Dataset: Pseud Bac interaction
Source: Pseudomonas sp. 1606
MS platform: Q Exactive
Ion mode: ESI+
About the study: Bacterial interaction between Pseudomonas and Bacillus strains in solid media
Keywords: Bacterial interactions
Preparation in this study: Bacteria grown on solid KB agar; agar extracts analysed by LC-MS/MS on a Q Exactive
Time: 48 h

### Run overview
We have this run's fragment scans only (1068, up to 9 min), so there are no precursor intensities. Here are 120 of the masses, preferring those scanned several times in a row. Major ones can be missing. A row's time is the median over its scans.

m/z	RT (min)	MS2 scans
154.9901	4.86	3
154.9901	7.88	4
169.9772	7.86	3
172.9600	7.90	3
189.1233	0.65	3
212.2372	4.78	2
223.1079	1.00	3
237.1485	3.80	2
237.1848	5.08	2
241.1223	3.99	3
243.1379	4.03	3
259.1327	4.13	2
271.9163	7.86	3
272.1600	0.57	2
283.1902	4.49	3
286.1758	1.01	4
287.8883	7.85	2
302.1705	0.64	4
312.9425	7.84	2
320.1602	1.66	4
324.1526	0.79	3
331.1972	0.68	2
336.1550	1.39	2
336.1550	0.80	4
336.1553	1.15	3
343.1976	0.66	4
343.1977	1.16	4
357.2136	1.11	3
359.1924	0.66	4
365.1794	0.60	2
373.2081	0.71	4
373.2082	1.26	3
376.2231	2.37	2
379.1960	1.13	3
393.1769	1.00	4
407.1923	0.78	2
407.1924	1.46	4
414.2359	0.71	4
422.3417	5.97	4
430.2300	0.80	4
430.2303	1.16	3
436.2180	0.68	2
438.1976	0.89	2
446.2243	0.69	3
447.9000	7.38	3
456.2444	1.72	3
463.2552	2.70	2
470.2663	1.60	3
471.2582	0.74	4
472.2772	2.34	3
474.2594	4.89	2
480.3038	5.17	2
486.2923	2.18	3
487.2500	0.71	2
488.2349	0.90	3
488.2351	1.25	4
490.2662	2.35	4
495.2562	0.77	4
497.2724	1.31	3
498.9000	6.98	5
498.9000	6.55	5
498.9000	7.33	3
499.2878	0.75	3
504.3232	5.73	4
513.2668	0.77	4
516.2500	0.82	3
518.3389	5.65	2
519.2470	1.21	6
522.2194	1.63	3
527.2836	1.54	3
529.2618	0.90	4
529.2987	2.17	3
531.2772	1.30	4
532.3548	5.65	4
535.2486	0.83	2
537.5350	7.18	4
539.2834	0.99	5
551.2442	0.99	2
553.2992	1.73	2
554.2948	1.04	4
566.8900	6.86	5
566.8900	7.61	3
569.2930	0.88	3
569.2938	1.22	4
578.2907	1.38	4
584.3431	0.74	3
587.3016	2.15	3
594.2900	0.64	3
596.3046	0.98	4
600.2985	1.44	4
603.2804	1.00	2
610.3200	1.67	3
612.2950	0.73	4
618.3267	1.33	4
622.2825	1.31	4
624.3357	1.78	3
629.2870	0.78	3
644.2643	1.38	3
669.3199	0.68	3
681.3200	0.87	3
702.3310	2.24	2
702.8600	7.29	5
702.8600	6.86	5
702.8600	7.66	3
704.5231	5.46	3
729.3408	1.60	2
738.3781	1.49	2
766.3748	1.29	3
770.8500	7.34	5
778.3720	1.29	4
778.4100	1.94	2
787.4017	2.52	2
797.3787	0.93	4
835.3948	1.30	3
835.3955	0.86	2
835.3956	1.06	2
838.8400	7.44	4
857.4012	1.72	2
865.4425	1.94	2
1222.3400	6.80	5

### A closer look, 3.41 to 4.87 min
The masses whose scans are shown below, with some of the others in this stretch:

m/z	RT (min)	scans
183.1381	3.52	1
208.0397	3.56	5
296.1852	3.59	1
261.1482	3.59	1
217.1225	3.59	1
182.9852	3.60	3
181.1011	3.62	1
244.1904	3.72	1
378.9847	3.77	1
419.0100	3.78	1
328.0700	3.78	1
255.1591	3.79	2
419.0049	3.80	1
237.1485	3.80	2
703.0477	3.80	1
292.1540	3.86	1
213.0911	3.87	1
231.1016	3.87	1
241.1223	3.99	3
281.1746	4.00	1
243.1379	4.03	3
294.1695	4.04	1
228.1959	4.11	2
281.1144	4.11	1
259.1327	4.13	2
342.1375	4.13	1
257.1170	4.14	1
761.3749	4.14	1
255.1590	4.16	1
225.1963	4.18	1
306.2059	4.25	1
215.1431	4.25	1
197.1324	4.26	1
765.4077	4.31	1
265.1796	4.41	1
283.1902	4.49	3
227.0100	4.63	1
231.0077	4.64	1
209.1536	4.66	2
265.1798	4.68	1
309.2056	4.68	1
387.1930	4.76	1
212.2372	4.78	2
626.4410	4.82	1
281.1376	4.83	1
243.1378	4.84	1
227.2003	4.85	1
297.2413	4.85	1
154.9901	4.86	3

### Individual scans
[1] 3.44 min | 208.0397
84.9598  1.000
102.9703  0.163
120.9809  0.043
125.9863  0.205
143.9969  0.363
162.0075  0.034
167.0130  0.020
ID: Likely calcium adduct ion: CaC7H10N3O2+.

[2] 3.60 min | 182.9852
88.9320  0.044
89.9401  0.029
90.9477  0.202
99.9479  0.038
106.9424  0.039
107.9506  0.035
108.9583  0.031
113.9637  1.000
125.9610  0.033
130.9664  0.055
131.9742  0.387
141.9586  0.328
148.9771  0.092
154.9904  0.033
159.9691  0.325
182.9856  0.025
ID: Reads as inorganic or metal-containing ion.

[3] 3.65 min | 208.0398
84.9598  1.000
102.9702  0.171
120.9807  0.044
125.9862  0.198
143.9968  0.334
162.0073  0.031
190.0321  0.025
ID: Likely calcium adduct ion: CaC7H10N3O2+.

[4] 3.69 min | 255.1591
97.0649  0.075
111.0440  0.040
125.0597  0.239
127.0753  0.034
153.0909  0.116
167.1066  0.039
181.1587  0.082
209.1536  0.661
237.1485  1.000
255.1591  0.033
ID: Likely formula C14H22O4 ([M+H]+, ion C14H23O4+).
Peak assignments:
  m/z 97.0649 C6H9O+
  m/z 111.0440 C6H7O2+
  m/z 125.0597 C7H9O2+
  m/z 153.0909 C9H13O2+
  m/z 181.1587 C12H21O+ (loss of C2H2O3)
  m/z 209.1536 C13H21O2+ (loss of CH2O2)
  m/z 237.1485 C14H21O3+ (loss of H2O)
  m/z 255.1591 C14H23O4+ precursor

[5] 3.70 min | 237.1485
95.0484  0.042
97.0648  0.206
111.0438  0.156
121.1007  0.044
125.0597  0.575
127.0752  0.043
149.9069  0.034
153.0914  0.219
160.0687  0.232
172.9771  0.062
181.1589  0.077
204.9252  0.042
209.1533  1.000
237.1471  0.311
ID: Elutes with scan 4, and the two masses fit one molecule, C14H22O4, as [M+H]+ there and [M+H-H2O]+ here. So this ion is probably C14H21O3+.
Peak assignments:
  m/z 95.0484 C6H7O+
  m/z 97.0648 C6H9O+
  m/z 111.0438 C6H7O2+
  m/z 121.1007 C9H13+
  m/z 125.0597 C7H9O2+
  m/z 127.0752 C7H11O2+
  m/z 153.0914 C9H13O2+ (loss of C5H8O)
  m/z 181.1589 C12H21O+ (loss of C2O2)
  m/z 209.1533 C13H21O2+ (loss of CO)
  m/z 237.1471 C14H21O3+ precursor

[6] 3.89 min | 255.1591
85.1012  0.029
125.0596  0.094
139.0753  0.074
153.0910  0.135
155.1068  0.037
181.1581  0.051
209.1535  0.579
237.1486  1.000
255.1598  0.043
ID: Likely formula C14H22O4 ([M+H]+, ion C14H23O4+).
Peak assignments:
  m/z 125.0596 C7H9O2+
  m/z 139.0753 C8H11O2+
  m/z 153.0910 C9H13O2+
  m/z 181.1581 C12H21O+ (loss of C2H2O3)
  m/z 209.1535 C13H21O2+ (loss of CH2O2)
  m/z 237.1486 C14H21O3+ (loss of H2O)
  m/z 255.1598 C14H23O4+ precursor

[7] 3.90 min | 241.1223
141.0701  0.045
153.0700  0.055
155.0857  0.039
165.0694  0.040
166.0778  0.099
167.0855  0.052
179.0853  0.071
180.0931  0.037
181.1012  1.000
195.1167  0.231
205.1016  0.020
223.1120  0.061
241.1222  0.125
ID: Composition C16H17O2+; not identified further.
Peak assignments:
  m/z 141.0701 C11H9+
  m/z 153.0700 C12H9+ (loss of C4H8O2)
  m/z 167.0855 C13H11+ (loss of C3H6O2)
  m/z 179.0853 C14H11+ (loss of C2H6O2)
  m/z 181.1012 C14H13+ (loss of C2H4O2)
  m/z 195.1167 C15H15+ (loss of CH2O2)
  m/z 223.1120 C16H15O+ (loss of H2O)
  m/z 241.1222 C16H17O2+ precursor

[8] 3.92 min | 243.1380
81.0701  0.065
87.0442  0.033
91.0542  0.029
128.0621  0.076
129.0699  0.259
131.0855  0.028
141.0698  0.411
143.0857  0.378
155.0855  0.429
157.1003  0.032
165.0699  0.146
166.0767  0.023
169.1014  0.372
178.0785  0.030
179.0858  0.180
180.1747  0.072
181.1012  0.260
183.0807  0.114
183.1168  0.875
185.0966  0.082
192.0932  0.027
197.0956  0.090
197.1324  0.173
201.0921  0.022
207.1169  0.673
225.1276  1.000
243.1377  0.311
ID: Composition C16H19O2+; not identified further.
Peak assignments:
  m/z 81.0701 C6H9+
  m/z 129.0699 C10H9+
  m/z 141.0698 C11H9+
  m/z 143.0857 C11H11+
  m/z 155.0855 C12H11+ (loss of C4H8O2)
  m/z 165.0699 C13H9+
  m/z 169.1014 C13H13+ (loss of C3H6O2)
  m/z 179.0858 C14H11+
  m/z 181.1012 C14H13+ (loss of C2H6O2)
  m/z 183.0807 C13H11O+ (loss of C3H8O)
  m/z 183.1168 C14H15+ (loss of C2H4O2)
  m/z 185.0966 C13H13O+ (loss of C3H6O)
  m/z 197.0956 C14H13O+ (loss of C2H6O)
  m/z 197.1324 C15H17+ (loss of CH2O2)
  m/z 207.1169 C16H15+ (loss of 2 H2O)
  m/z 225.1276 C16H17O+ (loss of H2O)
  m/z 243.1377 C16H19O2+ precursor

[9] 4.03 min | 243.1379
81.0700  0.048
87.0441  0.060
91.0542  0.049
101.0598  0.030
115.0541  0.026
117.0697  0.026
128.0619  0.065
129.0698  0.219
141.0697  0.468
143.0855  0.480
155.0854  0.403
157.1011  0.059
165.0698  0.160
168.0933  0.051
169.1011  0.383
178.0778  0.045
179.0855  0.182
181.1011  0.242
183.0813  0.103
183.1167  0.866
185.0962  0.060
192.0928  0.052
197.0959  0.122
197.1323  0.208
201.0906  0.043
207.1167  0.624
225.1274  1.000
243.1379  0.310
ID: Composition C16H19O2+; not identified further.
Possible structures (probability):
  6-[2-[(E)-3-hydroxybut-1-enyl]phenyl]hex-5-enoic acid, CC(O)C=Cc1ccccc1C=CCCCC(=O)O as [M+H-H2O]+ 29%
  O=C1CCC2(O1)C1CCC2Cc2ccccc2C1 as [M+H]+ 4%
  O=C(O)CCC1(O)C2CCC1Cc1ccccc1C2 as [M+H-H2O]+ 3%
  something else 64%
Peak assignments:
  m/z 81.0700 C6H9+
  m/z 87.0441 C4H7O2+
  m/z 91.0542 C7H7+
  m/z 129.0698 C10H9+
  m/z 141.0697 C11H9+
  m/z 143.0855 C11H11+
  m/z 155.0854 C12H11+ (loss of C4H8O2)
  m/z 157.1011 C12H13+ (loss of C4H6O2)
  m/z 165.0698 C13H9+
  m/z 169.1011 C13H13+ (loss of C3H6O2)
  m/z 179.0855 C14H11+
  m/z 181.1011 C14H13+ (loss of C2H6O2)
  m/z 183.0813 C13H11O+ (loss of C3H8O)
  m/z 183.1167 C14H15+ (loss of C2H4O2)
  m/z 185.0962 C13H13O+ (loss of C3H6O)
  m/z 197.0959 C14H13O+ (loss of C2H6O)
  m/z 197.1323 C15H17+ (loss of CH2O2)
  m/z 201.0906 C13H13O2+ (loss of C3H6)
  m/z 207.1167 C16H15+ (loss of 2 H2O)
  m/z 225.1274 C16H17O+ (loss of H2O)
  m/z 243.1379 C16H19O2+ precursor

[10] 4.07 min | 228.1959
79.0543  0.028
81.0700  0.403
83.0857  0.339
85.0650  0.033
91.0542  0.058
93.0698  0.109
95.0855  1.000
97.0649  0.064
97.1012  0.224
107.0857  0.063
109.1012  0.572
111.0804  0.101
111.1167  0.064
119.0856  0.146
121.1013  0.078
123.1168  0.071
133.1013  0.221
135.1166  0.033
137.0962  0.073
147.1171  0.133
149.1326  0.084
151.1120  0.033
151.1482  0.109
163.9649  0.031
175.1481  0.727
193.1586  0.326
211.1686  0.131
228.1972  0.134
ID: Composition C13H26NO2+; not identified further. Likely class: Fatty Acyls.
Peak assignments:
  m/z 81.0700 C6H9+
  m/z 83.0857 C6H11+
  m/z 91.0542 C7H7+
  m/z 93.0698 C7H9+
  m/z 95.0855 C7H11+
  m/z 97.0649 C6H9O+
  m/z 97.1012 C7H13+
  m/z 107.0857 C8H11+
  m/z 109.1012 C8H13+
  m/z 111.0804 C7H11O+
  m/z 111.1167 C8H15+
  m/z 119.0856 C9H11+
  m/z 121.1013 C9H13+
  m/z 123.1168 C9H15+
  m/z 133.1013 C10H13+
  m/z 147.1171 C11H15+
  m/z 149.1326 C11H17+
  m/z 151.1482 C11H19+ (loss of C2H7NO2)
  m/z 175.1481 C13H19+ (loss of 2 H2O + NH3)
  m/z 193.1586 C13H21O+ (loss of H2O + NH3)
  m/z 211.1686 C13H23O2+ (loss of NH3)
  m/z 228.1972 C13H26NO2+ precursor

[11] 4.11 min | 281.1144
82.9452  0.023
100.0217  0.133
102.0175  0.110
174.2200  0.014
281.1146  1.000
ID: Composition C16H18NaO3+; not identified further. Another ion of the same compound would help confirm this.

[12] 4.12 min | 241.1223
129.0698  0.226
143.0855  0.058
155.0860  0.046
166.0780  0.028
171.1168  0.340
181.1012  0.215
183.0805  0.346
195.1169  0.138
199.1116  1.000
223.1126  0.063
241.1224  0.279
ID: Composition C16H17O2+; not identified further.
Peak assignments:
  m/z 129.0698 C10H9+
  m/z 143.0855 C11H11+ (loss of C5H6O2)
  m/z 155.0860 C12H11+ (loss of C4H6O2)
  m/z 171.1168 C13H15+ (loss of C3H2O2)
  m/z 181.1012 C14H13+ (loss of C2H4O2)
  m/z 183.0805 C13H11O+ (loss of C3H6O)
  m/z 195.1169 C15H15+ (loss of CH2O2)
  m/z 199.1116 C14H15O+ (loss of C2H2O)
  m/z 223.1126 C16H15O+ (loss of H2O)
  m/z 241.1224 C16H17O2+ precursor

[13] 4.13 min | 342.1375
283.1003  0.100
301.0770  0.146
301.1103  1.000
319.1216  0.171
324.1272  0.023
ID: Candidate ion formulas, none certain: C16H24NO5S+, score 0.56. Top candidate: [M+H]+ of C16H23NO5S. Assuming C16H24NO5S+: fragments: 301.1103 C14H21O5S+, 283.1003 C14H19O4S+. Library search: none.

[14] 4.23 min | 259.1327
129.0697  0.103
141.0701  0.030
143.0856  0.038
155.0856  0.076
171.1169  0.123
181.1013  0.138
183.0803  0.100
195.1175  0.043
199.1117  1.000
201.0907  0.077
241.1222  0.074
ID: Likely formula C16H18O3 ([M+H]+, ion C16H19O3+).
Peak assignments:
  m/z 129.0697 C10H9+
  m/z 155.0856 C12H11+
  m/z 171.1169 C13H15+ (loss of C3H4O3)
  m/z 181.1013 C14H13+ (loss of C2H6O3)
  m/z 183.0803 C13H11O+ (loss of C3H8O2)
  m/z 195.1175 C15H15+ (loss of CH2O2 + H2O)
  m/z 199.1117 C14H15O+ (loss of C2H4O2)
  m/z 201.0907 C13H13O2+ (loss of C3H6O)
  m/z 241.1222 C16H17O2+ (loss of H2O)

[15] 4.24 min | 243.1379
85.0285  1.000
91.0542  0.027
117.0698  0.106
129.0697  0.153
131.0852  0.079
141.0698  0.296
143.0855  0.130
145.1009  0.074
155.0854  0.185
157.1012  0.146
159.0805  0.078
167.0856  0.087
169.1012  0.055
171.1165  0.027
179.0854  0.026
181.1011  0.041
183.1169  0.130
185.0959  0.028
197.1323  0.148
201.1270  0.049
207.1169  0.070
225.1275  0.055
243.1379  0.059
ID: Composition C16H19O2+; not identified further.
Peak assignments:
  m/z 85.0285 C4H5O2+
  m/z 117.0698 C9H9+
  m/z 129.0697 C10H9+
  m/z 131.0852 C10H11+
  m/z 141.0698 C11H9+
  m/z 143.0855 C11H11+
  m/z 145.1009 C11H13+ (loss of C5H6O2)
  m/z 155.0854 C12H11+ (loss of C4H8O2)
  m/z 157.1012 C12H13+ (loss of C4H6O2)
  m/z 159.0805 C11H11O+ (loss of C5H8O)
  m/z 167.0856 C13H11+ (loss of C3H8O2)
  m/z 169.1012 C13H13+ (loss of C3H6O2)
  m/z 181.1011 C14H13+ (loss of C2H6O2)
  m/z 183.1169 C14H15+ (loss of C2H4O2)
  m/z 197.1323 C15H17+ (loss of CH2O2)
  m/z 201.1270 C14H17O+ (loss of C2H2O)
  m/z 207.1169 C16H15+ (loss of 2 H2O)
  m/z 225.1275 C16H17O+ (loss of H2O)
  m/z 243.1379 C16H19O2+ precursor

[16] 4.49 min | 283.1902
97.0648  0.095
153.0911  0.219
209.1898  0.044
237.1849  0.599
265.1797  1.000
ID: Likely formula C16H26O4 ([M+H]+, ion C16H27O4+).
Peak assignments:
  m/z 97.0648 C6H9O+
  m/z 153.0911 C9H13O2+
  m/z 209.1898 C14H25O+ (loss of C2H2O3)
  m/z 237.1849 C15H25O2+ (loss of CH2O2)
  m/z 265.1797 C16H25O3+ (loss of H2O)

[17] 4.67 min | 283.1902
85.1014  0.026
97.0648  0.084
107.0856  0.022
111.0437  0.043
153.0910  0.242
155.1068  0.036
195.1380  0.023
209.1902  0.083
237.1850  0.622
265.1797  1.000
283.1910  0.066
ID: Likely formula C16H26O4 ([M+H]+, ion C16H27O4+).
Peak assignments:
  m/z 97.0648 C6H9O+
  m/z 111.0437 C6H7O2+
  m/z 153.0910 C9H13O2+
  m/z 209.1902 C14H25O+ (loss of C2H2O3)
  m/z 237.1850 C15H25O2+ (loss of CH2O2)
  m/z 265.1797 C16H25O3+ (loss of H2O)
  m/z 283.1910 C16H27O4+ precursor

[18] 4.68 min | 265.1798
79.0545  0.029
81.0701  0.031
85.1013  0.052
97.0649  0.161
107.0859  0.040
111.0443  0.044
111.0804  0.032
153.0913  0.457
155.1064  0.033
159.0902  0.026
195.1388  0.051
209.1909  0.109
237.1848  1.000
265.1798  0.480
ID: Composition C16H25O3+; not identified further.
Peak assignments:
  m/z 85.1013 C6H13+
  m/z 97.0649 C6H9O+
  m/z 111.0443 C6H7O2+
  m/z 153.0913 C9H13O2+
  m/z 195.1388 C12H19O2+ (loss of C4H6O)
  m/z 209.1909 C14H25O+ (loss of C2O2)
  m/z 237.1848 C15H25O2+ (loss of CO)
  m/z 265.1798 C16H25O3+ precursor

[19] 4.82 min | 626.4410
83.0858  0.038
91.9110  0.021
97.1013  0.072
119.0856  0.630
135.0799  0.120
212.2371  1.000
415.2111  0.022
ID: Candidate ion formulas, none certain: C38H60NO6+, score 0.78. Assuming C38H60NO6+: peaks explained: 212.2371 C14H30N+, 135.0799 C9H11O+, 119.0856 C9H11+, 97.1013 C7H13+. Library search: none.

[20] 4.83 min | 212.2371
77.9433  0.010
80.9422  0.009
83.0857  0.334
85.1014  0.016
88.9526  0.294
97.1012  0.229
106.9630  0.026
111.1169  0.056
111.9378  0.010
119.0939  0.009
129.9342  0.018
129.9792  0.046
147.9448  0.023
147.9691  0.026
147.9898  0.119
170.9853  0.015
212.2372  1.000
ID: Composition C14H30N+; not identified further.
Peak assignments:
  m/z 83.0857 C6H11+
  m/z 85.1014 C6H13+
  m/z 97.1012 C7H13+
  m/z 111.1169 C8H15+
  m/z 212.2372 C14H30N+ precursor

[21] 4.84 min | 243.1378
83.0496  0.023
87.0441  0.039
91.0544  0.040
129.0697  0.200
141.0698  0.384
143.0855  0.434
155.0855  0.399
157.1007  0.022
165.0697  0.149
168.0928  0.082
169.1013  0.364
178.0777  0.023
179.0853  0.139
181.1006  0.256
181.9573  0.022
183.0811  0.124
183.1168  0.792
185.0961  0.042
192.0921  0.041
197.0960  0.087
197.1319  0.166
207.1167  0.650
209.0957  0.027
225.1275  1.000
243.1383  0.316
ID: Composition C16H19O2+; not identified further.
Peak assignments:
  m/z 91.0544 C7H7+
  m/z 129.0697 C10H9+
  m/z 141.0698 C11H9+
  m/z 143.0855 C11H11+
  m/z 155.0855 C12H11+ (loss of C4H8O2)
  m/z 165.0697 C13H9+
  m/z 169.1013 C13H13+ (loss of C3H6O2)
  m/z 179.0853 C14H11+
  m/z 181.1006 C14H13+ (loss of C2H6O2)
  m/z 183.0811 C13H11O+ (loss of C3H8O)
  m/z 183.1168 C14H15+ (loss of C2H4O2)
  m/z 185.0961 C13H13O+ (loss of C3H6O)
  m/z 197.0960 C14H13O+ (loss of C2H6O)
  m/z 197.1319 C15H17+ (loss of CH2O2)
  m/z 207.1167 C16H15+ (loss of 2 H2O)
  m/z 225.1275 C16H17O+ (loss of H2O)
  m/z 243.1383 C16H19O2+ precursor

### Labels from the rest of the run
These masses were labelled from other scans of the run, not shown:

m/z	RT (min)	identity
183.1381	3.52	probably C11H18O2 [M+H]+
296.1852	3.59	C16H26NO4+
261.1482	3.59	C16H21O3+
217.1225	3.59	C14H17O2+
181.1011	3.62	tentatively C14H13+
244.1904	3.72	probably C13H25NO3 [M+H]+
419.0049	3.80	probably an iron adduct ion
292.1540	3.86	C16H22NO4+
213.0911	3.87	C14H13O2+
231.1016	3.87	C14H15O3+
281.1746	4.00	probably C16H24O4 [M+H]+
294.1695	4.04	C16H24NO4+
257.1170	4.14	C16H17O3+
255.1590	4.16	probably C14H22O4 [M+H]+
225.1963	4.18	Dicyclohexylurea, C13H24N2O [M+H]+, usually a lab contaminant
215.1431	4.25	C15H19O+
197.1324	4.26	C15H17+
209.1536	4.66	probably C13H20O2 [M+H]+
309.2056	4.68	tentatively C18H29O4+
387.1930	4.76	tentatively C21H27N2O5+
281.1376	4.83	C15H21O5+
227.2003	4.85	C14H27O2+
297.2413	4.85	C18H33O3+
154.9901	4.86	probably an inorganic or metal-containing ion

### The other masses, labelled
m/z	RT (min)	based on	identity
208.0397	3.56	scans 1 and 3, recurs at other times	probably a calcium adduct ion (perhaps background, or a peak's tail)
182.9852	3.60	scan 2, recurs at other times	probably an inorganic or metal-containing ion (perhaps background, or a peak's tail)
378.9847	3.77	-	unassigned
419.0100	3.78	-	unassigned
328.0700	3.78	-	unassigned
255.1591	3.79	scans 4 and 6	probably C14H22O4 [M+H]+
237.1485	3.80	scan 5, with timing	probably [M+H-H2O]+ of the molecule that gives 255.1591 (C14H22O4)
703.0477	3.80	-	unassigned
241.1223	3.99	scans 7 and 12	C16H17O2+
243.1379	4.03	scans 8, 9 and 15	C16H19O2+
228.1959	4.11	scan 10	C13H26NO2+
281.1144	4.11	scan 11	probably C16H18NaO3+
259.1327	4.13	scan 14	probably C16H18O3 [M+H]+
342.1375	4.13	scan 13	unassigned
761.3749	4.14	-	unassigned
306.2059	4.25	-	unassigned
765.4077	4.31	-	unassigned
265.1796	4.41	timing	probably [M+H-H2O]+ of the molecule that gives 283.1902 (C16H26O4)
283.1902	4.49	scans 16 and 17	probably C16H26O4 [M+H]+
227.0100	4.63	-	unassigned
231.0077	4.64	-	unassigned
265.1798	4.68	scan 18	C16H25O3+
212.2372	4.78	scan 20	C14H30N+
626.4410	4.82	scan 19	unassigned
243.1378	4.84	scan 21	C16H19O2+

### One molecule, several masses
- At 3.79 min, 2 masses probably come from one molecule, C14H22O4: 255.1591 [M+H]+ and 237.1485 [M+H-H2O]+.
- At 4.49 min, 2 masses probably come from one molecule, C16H26O4: 283.1902 [M+H]+ and 265.1796 [M+H-H2O]+.